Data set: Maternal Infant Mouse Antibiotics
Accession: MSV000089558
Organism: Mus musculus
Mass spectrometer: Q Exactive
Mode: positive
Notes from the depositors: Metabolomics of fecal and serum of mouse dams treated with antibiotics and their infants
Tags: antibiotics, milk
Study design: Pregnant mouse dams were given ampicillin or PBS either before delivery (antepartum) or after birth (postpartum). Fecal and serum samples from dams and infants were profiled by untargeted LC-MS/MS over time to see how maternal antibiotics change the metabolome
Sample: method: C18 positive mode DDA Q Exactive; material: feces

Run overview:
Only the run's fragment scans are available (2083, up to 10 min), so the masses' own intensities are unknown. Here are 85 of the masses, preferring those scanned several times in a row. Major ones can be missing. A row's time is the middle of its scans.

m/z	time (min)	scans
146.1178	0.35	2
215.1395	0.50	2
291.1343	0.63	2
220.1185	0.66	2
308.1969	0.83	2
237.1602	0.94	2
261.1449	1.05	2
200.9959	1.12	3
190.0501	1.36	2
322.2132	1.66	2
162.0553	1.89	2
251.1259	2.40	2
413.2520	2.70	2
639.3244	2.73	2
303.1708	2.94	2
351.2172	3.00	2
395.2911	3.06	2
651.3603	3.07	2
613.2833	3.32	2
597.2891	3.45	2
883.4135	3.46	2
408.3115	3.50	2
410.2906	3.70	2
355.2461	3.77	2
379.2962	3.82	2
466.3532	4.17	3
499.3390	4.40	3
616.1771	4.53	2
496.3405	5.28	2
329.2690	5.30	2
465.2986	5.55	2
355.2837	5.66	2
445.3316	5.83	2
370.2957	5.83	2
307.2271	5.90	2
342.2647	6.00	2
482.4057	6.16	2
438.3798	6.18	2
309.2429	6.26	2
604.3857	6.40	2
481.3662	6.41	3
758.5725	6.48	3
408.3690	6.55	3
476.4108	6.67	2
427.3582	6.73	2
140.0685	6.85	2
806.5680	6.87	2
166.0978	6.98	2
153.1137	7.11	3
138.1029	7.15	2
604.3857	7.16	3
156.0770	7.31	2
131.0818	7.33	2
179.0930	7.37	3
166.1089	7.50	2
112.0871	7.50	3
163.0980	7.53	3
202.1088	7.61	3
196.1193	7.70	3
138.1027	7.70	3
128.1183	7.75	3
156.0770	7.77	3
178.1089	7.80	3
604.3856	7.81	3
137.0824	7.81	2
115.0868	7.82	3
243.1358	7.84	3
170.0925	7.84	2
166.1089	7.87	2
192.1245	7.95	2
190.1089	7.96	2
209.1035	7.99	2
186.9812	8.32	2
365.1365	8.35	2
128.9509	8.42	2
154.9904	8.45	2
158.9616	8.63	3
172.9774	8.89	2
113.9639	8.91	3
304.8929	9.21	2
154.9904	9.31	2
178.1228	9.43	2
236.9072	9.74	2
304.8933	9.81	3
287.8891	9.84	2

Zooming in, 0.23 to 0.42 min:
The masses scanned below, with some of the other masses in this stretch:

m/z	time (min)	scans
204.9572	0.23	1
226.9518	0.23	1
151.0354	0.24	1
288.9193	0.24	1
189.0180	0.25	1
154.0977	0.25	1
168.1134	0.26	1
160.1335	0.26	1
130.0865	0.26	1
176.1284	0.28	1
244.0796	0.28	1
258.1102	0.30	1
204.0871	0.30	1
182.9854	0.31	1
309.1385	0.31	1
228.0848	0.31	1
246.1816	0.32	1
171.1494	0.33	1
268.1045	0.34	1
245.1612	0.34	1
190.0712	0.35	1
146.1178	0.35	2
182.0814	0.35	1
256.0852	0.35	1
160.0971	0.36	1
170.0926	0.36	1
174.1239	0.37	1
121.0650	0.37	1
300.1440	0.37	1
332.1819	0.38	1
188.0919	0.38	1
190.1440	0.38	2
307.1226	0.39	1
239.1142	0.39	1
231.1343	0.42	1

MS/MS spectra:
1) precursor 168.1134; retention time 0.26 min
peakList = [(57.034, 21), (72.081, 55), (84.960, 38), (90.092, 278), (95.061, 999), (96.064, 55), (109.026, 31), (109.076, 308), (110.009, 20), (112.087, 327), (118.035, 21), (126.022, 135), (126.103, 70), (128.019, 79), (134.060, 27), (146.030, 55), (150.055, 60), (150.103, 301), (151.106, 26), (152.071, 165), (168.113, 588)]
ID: [M+H]+ of C8H13N3O; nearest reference CCC(=O)NCCc1c[nH]cn1, or a close isomer.
Assigned peaks: 57.034 = C3H5O+; 72.081 = C4H10N+; 90.092 = C4H12NO+; 95.061 = C5H7N2+; 109.076 = C6H9N2+; 112.087 = C5H10N3+; 150.103 = C8H12N3+; 168.113 = C8H14N3O+ (precursor)

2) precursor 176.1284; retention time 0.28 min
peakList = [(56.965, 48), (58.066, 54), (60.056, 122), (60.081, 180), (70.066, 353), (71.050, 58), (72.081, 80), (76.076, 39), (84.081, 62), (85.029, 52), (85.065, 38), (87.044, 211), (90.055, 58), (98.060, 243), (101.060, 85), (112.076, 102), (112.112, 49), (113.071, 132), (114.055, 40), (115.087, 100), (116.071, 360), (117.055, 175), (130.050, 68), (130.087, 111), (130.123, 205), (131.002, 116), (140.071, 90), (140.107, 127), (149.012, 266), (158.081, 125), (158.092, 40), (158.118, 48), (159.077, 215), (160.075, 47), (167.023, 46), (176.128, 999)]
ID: Likely formula C8H17NO3 ([M+H]+, ion C8H18NO3+).
Assigned peaks: 58.066 = C3H8N+; 60.081 = C3H10N+; 70.066 = C4H8N+; 71.050 = C4H7O+; 72.081 = C4H10N+; 76.076 = C3H10NO+; 84.081 = C5H10N+; 85.029 = C4H5O2+; 85.065 = C5H9O+; 87.044 = C4H7O2+; 90.055 = C3H8NO2+; 98.060 = C5H8NO+; 101.060 = C5H9O2+; 112.076 = C6H10NO+; 112.112 = C7H14N+; 114.055 = C5H8NO2+; 116.071 = C5H10NO2+; 117.055 = C5H9O3+; 130.087 = C6H12NO2+; 130.123 = C7H16NO+; 140.107 = C8H14NO+; 158.118 = C8H16NO2+; 176.128 = C8H18NO3+ (precursor)

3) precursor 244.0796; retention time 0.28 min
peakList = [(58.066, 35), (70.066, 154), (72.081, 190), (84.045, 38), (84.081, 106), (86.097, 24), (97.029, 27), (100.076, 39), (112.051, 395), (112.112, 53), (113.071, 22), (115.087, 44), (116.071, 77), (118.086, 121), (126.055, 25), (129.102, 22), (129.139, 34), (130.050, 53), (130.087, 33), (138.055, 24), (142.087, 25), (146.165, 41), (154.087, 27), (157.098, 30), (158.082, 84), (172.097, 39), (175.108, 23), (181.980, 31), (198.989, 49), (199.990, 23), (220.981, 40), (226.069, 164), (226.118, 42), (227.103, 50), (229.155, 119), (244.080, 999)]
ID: Likely formula C8H15NO6 ([M+Na]+, ion C8H15NNaO6+). This scan alone may not settle the call.
Candidates for C8H15NO6 [M+Na]+, with the chance of each: N-acetylglucosamine, CC(=O)NC1C(O)OC(CO)C(O)C1O, p=0.43; N-Acetyl-D-Mannosamine, CC(=O)NC(C=O)C(O)C(O)C(O)CO, p=0.07; CN(C=O)C1C(O)OC(CO)C(O)C1O, p=0.06; something else, p=0.44
Assigned peaks: 58.066 = C3H8N+; 70.066 = C4H8N+; 72.081 = C4H10N+; 84.045 = C4H6NO+; 84.081 = C5H10N+; 86.097 = C5H12N+; 97.029 = C5H5O2+; 100.076 = C5H10NO+; 116.071 = C5H10NO2+; 118.086 = C5H12NO2+; 126.055 = C6H8NO2+; 130.050 = C5H8NO3+; 130.087 = C6H12NO2+; 138.055 = C7H8NO2+; 142.087 = C7H12NO2+; 158.082 = C7H12NO3+; 226.069 = C8H13NNaO5+; 244.080 = C8H15NNaO6+ (precursor)

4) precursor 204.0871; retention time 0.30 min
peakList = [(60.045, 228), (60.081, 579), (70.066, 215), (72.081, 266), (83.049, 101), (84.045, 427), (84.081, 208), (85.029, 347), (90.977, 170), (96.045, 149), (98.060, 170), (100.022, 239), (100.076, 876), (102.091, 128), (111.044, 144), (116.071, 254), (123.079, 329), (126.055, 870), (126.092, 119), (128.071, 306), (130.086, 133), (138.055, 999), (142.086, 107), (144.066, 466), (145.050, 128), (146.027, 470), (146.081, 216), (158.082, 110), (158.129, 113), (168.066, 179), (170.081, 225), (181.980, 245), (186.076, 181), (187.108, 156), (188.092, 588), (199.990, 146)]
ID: Ion formula C8H14NO5+; adduct and structure open.
Candidates, with the chance of each: N-acetylglucosamine, CC(=O)NC1C(O)OC(CO)C(O)C1O as [M+H-H2O]+, p=0.20; CC1=NC2C(O1)OC(CO)C(O)C2O as [M+H]+, p=0.06; CC(=O)NC1=CC(O)C(CO)OC1O as [M+H]+, p=0.06; 2-Acetamidoglucal, CC(=O)NC1=COC(CO)C(O)C1O as [M+H]+, p=0.05; N-Acetyl-glucopyranosylamine, CC(=O)NC1OC(CO)C(O)C(O)C1O as [M+H-H2O]+, p=0.04; something else, p=0.59
Assigned peaks: 60.045 = C2H6NO+; 60.081 = C3H10N+; 70.066 = C4H8N+; 72.081 = C4H10N+; 83.049 = C5H7O+; 84.045 = C4H6NO+; 84.081 = C5H10N+; 85.029 = C4H5O2+; 96.045 = C5H6NO+; 98.060 = C5H8NO+; 100.076 = C5H10NO+; 102.091 = C5H12NO+; 111.044 = C6H7O2+; 116.071 = C5H10NO2+; 126.055 = C6H8NO2+; 126.092 = C7H12NO+; 128.071 = C6H10NO2+; 130.086 = C6H12NO2+; 138.055 = C7H8NO2+; 142.086 = C7H12NO2+; 144.066 = C6H10NO3+; 145.050 = C6H9O4+; 146.081 = C6H12NO3+; 158.082 = C7H12NO3+; 168.066 = C8H10NO3+; 186.076 = C8H12NO4+

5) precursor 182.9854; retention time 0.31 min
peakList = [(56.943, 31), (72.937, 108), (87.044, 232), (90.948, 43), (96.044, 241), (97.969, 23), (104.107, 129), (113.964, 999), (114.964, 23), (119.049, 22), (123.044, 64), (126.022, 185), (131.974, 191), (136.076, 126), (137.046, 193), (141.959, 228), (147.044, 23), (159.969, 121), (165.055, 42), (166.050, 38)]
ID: Likely inorganic or metal-containing ion.

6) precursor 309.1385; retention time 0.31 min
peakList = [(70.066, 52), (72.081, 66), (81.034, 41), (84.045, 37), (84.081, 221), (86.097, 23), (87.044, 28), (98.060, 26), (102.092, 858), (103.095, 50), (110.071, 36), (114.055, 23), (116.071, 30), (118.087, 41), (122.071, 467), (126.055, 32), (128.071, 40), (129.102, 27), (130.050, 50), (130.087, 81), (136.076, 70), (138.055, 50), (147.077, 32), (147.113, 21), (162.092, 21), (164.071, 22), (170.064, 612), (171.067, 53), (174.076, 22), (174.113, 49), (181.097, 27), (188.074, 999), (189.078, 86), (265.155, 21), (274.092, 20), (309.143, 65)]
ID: Tentatively Cc1ncc(C[n+]2c(CCO)sc(CCO)c2C)c(N)n1 or a related isomer (C14H21N4O2S, [M]+).
Candidates for C14H21N4O2S [M]+, with the chance of each: Cc1ncc(C[n+]2c(CCO)sc(CCO)c2C)c(N)n1, p=0.40; Cc1ncc(C[n+]2c(C(C)O)sc(CCO)c2C)c(N)n1, p=0.06; something else, p=0.54
Assigned peaks: 70.066 = C4H8N+; 72.081 = C4H10N+; 81.034 = C5H5O+; 84.081 = C5H10N+; 102.092 = C5H12NO+; 118.087 = C5H12NO2+; 122.071 = C6H8N3+; 128.071 = C6H10NO2+; 130.087 = C6H12NO2+; 136.076 = C8H10NO+; 138.055 = C7H8NO2+; 170.064 = C8H12NOS+; 188.074 = C8H14NO2S+

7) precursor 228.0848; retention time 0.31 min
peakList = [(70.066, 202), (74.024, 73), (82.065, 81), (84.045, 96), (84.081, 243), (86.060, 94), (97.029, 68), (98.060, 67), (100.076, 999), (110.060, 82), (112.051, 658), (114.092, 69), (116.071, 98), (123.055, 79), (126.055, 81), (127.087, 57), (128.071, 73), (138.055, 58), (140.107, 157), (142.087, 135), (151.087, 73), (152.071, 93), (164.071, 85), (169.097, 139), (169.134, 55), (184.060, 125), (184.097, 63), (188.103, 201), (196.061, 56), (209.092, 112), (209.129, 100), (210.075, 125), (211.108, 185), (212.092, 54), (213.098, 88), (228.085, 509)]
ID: Ion formula C8H15NNaO5+; adduct and structure open. This ion alone may not settle the call.
Assigned peaks: 70.066 = C4H8N+; 74.024 = C2H4NO2+; 82.065 = C5H8N+; 84.045 = C4H6NO+; 84.081 = C5H10N+; 86.060 = C4H8NO+; 97.029 = C5H5O2+; 98.060 = C5H8NO+; 100.076 = C5H10NO+; 110.060 = C6H8NO+; 114.092 = C6H12NO+; 116.071 = C5H10NO2+; 126.055 = C6H8NO2+; 128.071 = C6H10NO2+; 138.055 = C7H8NO2+; 142.087 = C7H12NO2+; 152.071 = C8H10NO2+; 228.085 = C8H15NNaO5+ (precursor)

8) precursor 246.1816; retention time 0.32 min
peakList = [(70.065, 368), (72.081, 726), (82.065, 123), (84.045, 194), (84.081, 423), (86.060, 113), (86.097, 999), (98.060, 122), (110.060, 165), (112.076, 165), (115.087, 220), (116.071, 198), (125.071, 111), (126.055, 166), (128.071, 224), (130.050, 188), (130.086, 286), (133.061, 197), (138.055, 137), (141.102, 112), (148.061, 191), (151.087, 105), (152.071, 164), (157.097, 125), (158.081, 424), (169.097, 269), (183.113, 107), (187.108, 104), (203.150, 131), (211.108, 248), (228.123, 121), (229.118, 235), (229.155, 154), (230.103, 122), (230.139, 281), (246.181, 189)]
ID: Ion formula C11H24N3O3+; adduct and structure open.
Assigned peaks: 70.065 = C4H8N+; 72.081 = C4H10N+; 82.065 = C5H8N+; 84.045 = C4H6NO+; 84.081 = C5H10N+; 86.060 = C4H8NO+; 86.097 = C5H12N+; 98.060 = C5H8NO+; 110.060 = C6H8NO+; 112.076 = C6H10NO+; 115.087 = C5H11N2O+; 116.071 = C5H10NO2+; 125.071 = C6H9N2O+; 126.055 = C6H8NO2+; 128.071 = C6H10NO2+; 130.050 = C5H8NO3+; 130.086 = C6H12NO2+; 133.061 = C4H9N2O3+; 141.102 = C7H13N2O+; 151.087 = C8H11N2O+; 157.097 = C7H13N2O2+; 158.081 = C7H12NO3+; 169.097 = C8H13N2O2+; 183.113 = C9H15N2O2+; 187.108 = C8H15N2O3+; 229.155 = C11H21N2O3+; 246.181 = C11H24N3O3+ (precursor)

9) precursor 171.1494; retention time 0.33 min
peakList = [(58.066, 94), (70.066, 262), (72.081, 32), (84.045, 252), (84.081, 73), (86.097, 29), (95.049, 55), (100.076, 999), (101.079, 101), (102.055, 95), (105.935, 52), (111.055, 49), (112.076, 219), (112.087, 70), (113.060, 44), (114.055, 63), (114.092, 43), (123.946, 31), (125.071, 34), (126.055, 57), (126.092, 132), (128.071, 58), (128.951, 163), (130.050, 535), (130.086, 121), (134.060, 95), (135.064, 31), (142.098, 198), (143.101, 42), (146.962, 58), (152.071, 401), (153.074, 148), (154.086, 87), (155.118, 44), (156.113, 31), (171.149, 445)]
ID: Likely formula C9H18N2O ([M+H]+, ion C9H19N2O+). This scan alone may not settle the call.
Assigned peaks: 58.066 = C3H8N+; 70.066 = C4H8N+; 84.045 = C4H6NO+; 84.081 = C5H10N+; 100.076 = C5H10NO+; 112.076 = C6H10NO+; 114.092 = C6H12NO+; 126.092 = C7H12NO+; 155.118 = C8H15N2O+; 171.149 = C9H19N2O+ (precursor)

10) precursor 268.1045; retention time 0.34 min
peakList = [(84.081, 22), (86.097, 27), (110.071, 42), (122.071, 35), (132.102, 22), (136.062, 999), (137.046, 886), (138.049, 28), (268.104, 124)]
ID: Likely Adenosine, Nc1ncnc2c1ncn2C1OC(CO)C(O)C1O (C10H13N5O4, [M+H]+).
Candidates for C10H13N5O4 [M+H]+, with the chance of each: Adenosine, Nc1ncnc2c1ncn2C1OC(CO)C(O)C1O, p=0.80; something else, p=0.20
Assigned peaks: 110.071 = C5H8N3+; 136.062 = C5H6N5+ protonated adenine; 137.046 = C5H5N4O+; 268.104 = C10H14N5O4+ (precursor)

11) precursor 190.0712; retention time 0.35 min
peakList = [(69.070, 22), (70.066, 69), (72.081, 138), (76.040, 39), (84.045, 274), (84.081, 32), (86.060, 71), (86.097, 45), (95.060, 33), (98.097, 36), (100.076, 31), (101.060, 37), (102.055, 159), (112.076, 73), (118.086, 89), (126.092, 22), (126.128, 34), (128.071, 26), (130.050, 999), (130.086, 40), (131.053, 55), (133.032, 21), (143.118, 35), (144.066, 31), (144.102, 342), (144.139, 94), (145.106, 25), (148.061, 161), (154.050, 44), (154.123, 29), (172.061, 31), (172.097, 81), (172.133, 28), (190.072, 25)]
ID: [M+H]+ of C7H11NO5; best candidate, uncertain: N-acetyl-dl-glutamic acid, CC(=O)NC(CCC(=O)O)C(=O)O. Likely class: Carboxylic acids and derivatives.
Candidates for C7H11NO5 [M+H]+, with the chance of each: N-acetyl-dl-glutamic acid, CC(=O)NC(CCC(=O)O)C(=O)O, p=0.56; something else, p=0.44
Assigned peaks: 70.066 = C4H8N+; 72.081 = C4H10N+; 84.045 = C4H6NO+; 86.060 = C4H8NO+; 102.055 = C4H8NO2+; 112.076 = C6H10NO+; 118.086 = C5H12NO2+; 130.050 = C5H8NO3+; 148.061 = C5H10NO4+; 154.050 = C7H8NO3+; 190.072 = C7H12NO5+ (precursor)

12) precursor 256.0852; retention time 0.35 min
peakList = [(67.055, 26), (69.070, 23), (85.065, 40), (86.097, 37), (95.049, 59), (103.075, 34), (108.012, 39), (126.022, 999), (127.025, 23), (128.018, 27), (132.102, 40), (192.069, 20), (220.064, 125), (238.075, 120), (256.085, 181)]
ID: [M+H]+ of C8H17NO6S; best candidate, uncertain: CC(C)(CO)C(O)C(=O)NCCS(=O)(=O)O. Likely class: Fatty Acyls.
Candidates for C8H17NO6S [M+H]+, with the chance of each: CC(C)(CO)C(O)C(=O)NCCS(=O)(=O)O, p=0.56; something else, p=0.44
Assigned peaks: 95.049 = C6H7O+; 126.022 = C2H8NO3S+; 132.102 = C6H14NO2+; 220.064 = C8H14NO4S+; 238.075 = C8H16NO5S+; 256.085 = C8H18NO6S+ (precursor)

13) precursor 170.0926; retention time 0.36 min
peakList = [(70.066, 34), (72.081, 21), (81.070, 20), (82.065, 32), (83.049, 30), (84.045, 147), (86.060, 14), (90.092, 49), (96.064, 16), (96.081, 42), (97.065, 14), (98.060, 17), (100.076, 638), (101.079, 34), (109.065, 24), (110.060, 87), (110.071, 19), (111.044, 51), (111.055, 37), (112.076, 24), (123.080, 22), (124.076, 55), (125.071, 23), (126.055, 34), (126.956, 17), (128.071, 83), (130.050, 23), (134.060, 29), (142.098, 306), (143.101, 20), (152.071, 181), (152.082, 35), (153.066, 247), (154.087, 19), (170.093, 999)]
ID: Likely formula C7H11N3O2 ([M+H]+, ion C7H12N3O2+).
Candidates for C7H11N3O2 [M+H]+, with the chance of each: 5-ethyl-2-imino-5-methyl-1,3-diazinane-4,6-dione, CCC1(C)C(=O)NC(=N)NC1=O, p=0.25; something else, p=0.75
Assigned peaks: 70.066 = C4H8N+; 82.065 = C5H8N+; 83.049 = C5H7O+; 84.045 = C4H6NO+; 96.081 = C6H10N+; 100.076 = C5H10NO+; 110.060 = C6H8NO+; 111.044 = C6H7O2+; 111.055 = C5H7N2O+; 126.055 = C6H8NO2+; 128.071 = C6H10NO2+; 142.098 = C6H12N3O+; 152.082 = C7H10N3O+; 153.066 = C7H9N2O2+; 170.093 = C7H12N3O2+ (precursor)

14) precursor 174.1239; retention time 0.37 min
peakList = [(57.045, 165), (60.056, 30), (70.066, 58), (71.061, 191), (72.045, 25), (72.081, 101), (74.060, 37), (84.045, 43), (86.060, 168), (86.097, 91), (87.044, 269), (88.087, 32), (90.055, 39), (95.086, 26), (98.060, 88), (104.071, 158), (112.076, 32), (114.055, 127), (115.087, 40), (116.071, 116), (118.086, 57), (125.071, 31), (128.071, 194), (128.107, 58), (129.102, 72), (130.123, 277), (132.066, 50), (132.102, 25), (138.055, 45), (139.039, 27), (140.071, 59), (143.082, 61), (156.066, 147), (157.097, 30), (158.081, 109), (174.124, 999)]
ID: Likely formula C7H15N3O2 ([M+H]+, ion C7H16N3O2+). Likely class: Carboxylic acids and derivatives.
Candidates for C7H15N3O2 [M+H]+, with the chance of each: CN=C(NC)NCCCC(=O)O (in silico), p=0.22; something else, p=0.78
Assigned peaks: 57.045 = C2H5N2+; 70.066 = C4H8N+; 71.061 = C3H7N2+; 72.045 = C3H6NO+; 72.081 = C4H10N+; 74.060 = C3H8NO+; 84.045 = C4H6NO+; 86.060 = C4H8NO+; 86.097 = C5H12N+; 87.044 = C4H7O2+; 88.087 = C3H10N3+; 90.055 = C3H8NO2+; 98.060 = C5H8NO+; 104.071 = C4H10NO2+; 112.076 = C6H10NO+; 114.055 = C5H8NO2+; 115.087 = C5H11N2O+; 116.071 = C5H10NO2+; 118.086 = C5H12NO2+; 125.071 = C6H9N2O+; 128.071 = C6H10NO2+; 129.102 = C6H13N2O+; 132.102 = C6H14NO2+; 143.082 = C6H11N2O2+; 157.097 = C7H13N2O2+; 174.124 = C7H16N3O2+ (precursor)

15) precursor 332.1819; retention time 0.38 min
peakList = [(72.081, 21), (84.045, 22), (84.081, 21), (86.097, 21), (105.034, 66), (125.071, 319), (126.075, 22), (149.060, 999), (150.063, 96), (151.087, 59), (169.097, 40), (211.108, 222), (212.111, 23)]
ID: Ion formula C14H26N3O6+; adduct and structure open. This ion alone may not settle the call.
Assigned peaks: 105.034 = C7H5O+; 125.071 = C6H9N2O+; 149.060 = C9H9O2+; 151.087 = C8H11N2O+; 169.097 = C8H13N2O2+; 211.108 = C10H15N2O3+

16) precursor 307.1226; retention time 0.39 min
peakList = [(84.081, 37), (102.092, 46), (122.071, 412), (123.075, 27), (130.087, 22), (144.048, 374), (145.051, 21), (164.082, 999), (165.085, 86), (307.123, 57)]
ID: Likely formula C14H19N4O2S ([M]+, ion C14H19N4O2S+).
Candidates for C14H19N4O2S [M]+, with the chance of each: CC(=O)Nc1nc(C)ncc1C[n+]1csc(CCO)c1C (in silico), p=0.20; CC(=O)OCCc1sc[n+](Cc2cnc(C)nc2N)c1C, p=0.09; CC(=O)Nc1ccc(C[n+]2csc(CCO)c2C)c(N)n1, p=0.03; something else, p=0.68
Assigned peaks: 102.092 = C5H12NO+; 122.071 = C6H8N3+; 144.048 = C6H10NOS+; 164.082 = C8H10N3O+; 307.123 = C14H19N4O2S+ (precursor)

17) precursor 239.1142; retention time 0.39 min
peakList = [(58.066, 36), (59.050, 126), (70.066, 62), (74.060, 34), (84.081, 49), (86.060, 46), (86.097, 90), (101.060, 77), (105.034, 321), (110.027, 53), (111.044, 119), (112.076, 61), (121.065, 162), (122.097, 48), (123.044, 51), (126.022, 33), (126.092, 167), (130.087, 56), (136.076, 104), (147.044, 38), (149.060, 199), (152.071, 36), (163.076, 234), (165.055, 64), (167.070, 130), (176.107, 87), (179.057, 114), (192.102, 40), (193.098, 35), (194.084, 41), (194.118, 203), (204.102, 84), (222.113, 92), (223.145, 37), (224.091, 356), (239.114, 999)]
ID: Tentative composition C10H15N4O3+. The call may need more than this one scan.
Assigned peaks: 58.066 = C3H8N+; 59.050 = C3H7O+; 70.066 = C4H8N+; 74.060 = C3H8NO+; 84.081 = C5H10N+; 86.060 = C4H8NO+; 86.097 = C5H12N+; 101.060 = C5H9O2+; 105.034 = C7H5O+; 111.044 = C6H7O2+; 112.076 = C6H10NO+; 121.065 = C8H9O+; 122.097 = C8H12N+; 123.044 = C7H7O2+; 126.092 = C7H12NO+; 130.087 = C6H12NO2+; 136.076 = C8H10NO+; 152.071 = C8H10NO2+; 179.057 = C7H7N4O2+; 224.091 = C9H12N4O3+•; 239.114 = C10H15N4O3+ (precursor)

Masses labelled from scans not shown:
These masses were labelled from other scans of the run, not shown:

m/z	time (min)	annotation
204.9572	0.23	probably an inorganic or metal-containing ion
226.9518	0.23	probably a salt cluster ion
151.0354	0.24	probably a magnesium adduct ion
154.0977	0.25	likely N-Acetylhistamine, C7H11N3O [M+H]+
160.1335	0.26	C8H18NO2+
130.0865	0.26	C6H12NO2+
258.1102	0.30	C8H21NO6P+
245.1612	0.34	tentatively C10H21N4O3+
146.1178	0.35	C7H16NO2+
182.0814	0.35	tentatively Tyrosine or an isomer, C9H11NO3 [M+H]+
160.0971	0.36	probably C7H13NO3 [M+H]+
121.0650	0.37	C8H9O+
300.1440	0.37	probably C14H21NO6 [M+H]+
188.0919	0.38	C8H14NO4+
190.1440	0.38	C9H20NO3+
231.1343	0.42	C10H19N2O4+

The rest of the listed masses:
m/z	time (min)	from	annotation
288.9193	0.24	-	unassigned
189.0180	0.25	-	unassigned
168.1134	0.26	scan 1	tentatively CCC(=O)NCCc1c[nH]cn1 or an isomer, C8H13N3O [M+H]+
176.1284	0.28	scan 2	probably C8H17NO3 [M+H]+
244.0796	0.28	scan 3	probably C8H15NO6 [M+Na]+
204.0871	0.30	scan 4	C8H14NO5+
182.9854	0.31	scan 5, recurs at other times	probably an inorganic or metal-containing ion (perhaps background, or a peak's tail)
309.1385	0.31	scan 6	tentatively Cc1ncc(C[n+]2c(CCO)sc(CCO)c2C)c(N)n1 or an isomer, C14H21N4O2S [M]+
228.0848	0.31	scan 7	probably C8H15NNaO5+
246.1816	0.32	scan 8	C11H24N3O3+
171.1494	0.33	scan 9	probably C9H18N2O [M+H]+
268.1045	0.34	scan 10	likely Adenosine, C10H13N5O4 [M+H]+
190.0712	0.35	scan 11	tentatively N-acetyl-dl-glutamic acid, C7H11NO5 [M+H]+
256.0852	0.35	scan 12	tentatively CC(C)(CO)C(O)C(=O)NCCS(=O)(=O)O, C8H17NO6S [M+H]+
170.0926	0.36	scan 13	probably C7H11N3O2 [M+H]+
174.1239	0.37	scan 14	probably C7H15N3O2 [M+H]+
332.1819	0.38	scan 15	probably C14H26N3O6+
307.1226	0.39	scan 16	probably C14H19N4O2S [M]+
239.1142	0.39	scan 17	tentatively C10H15N4O3+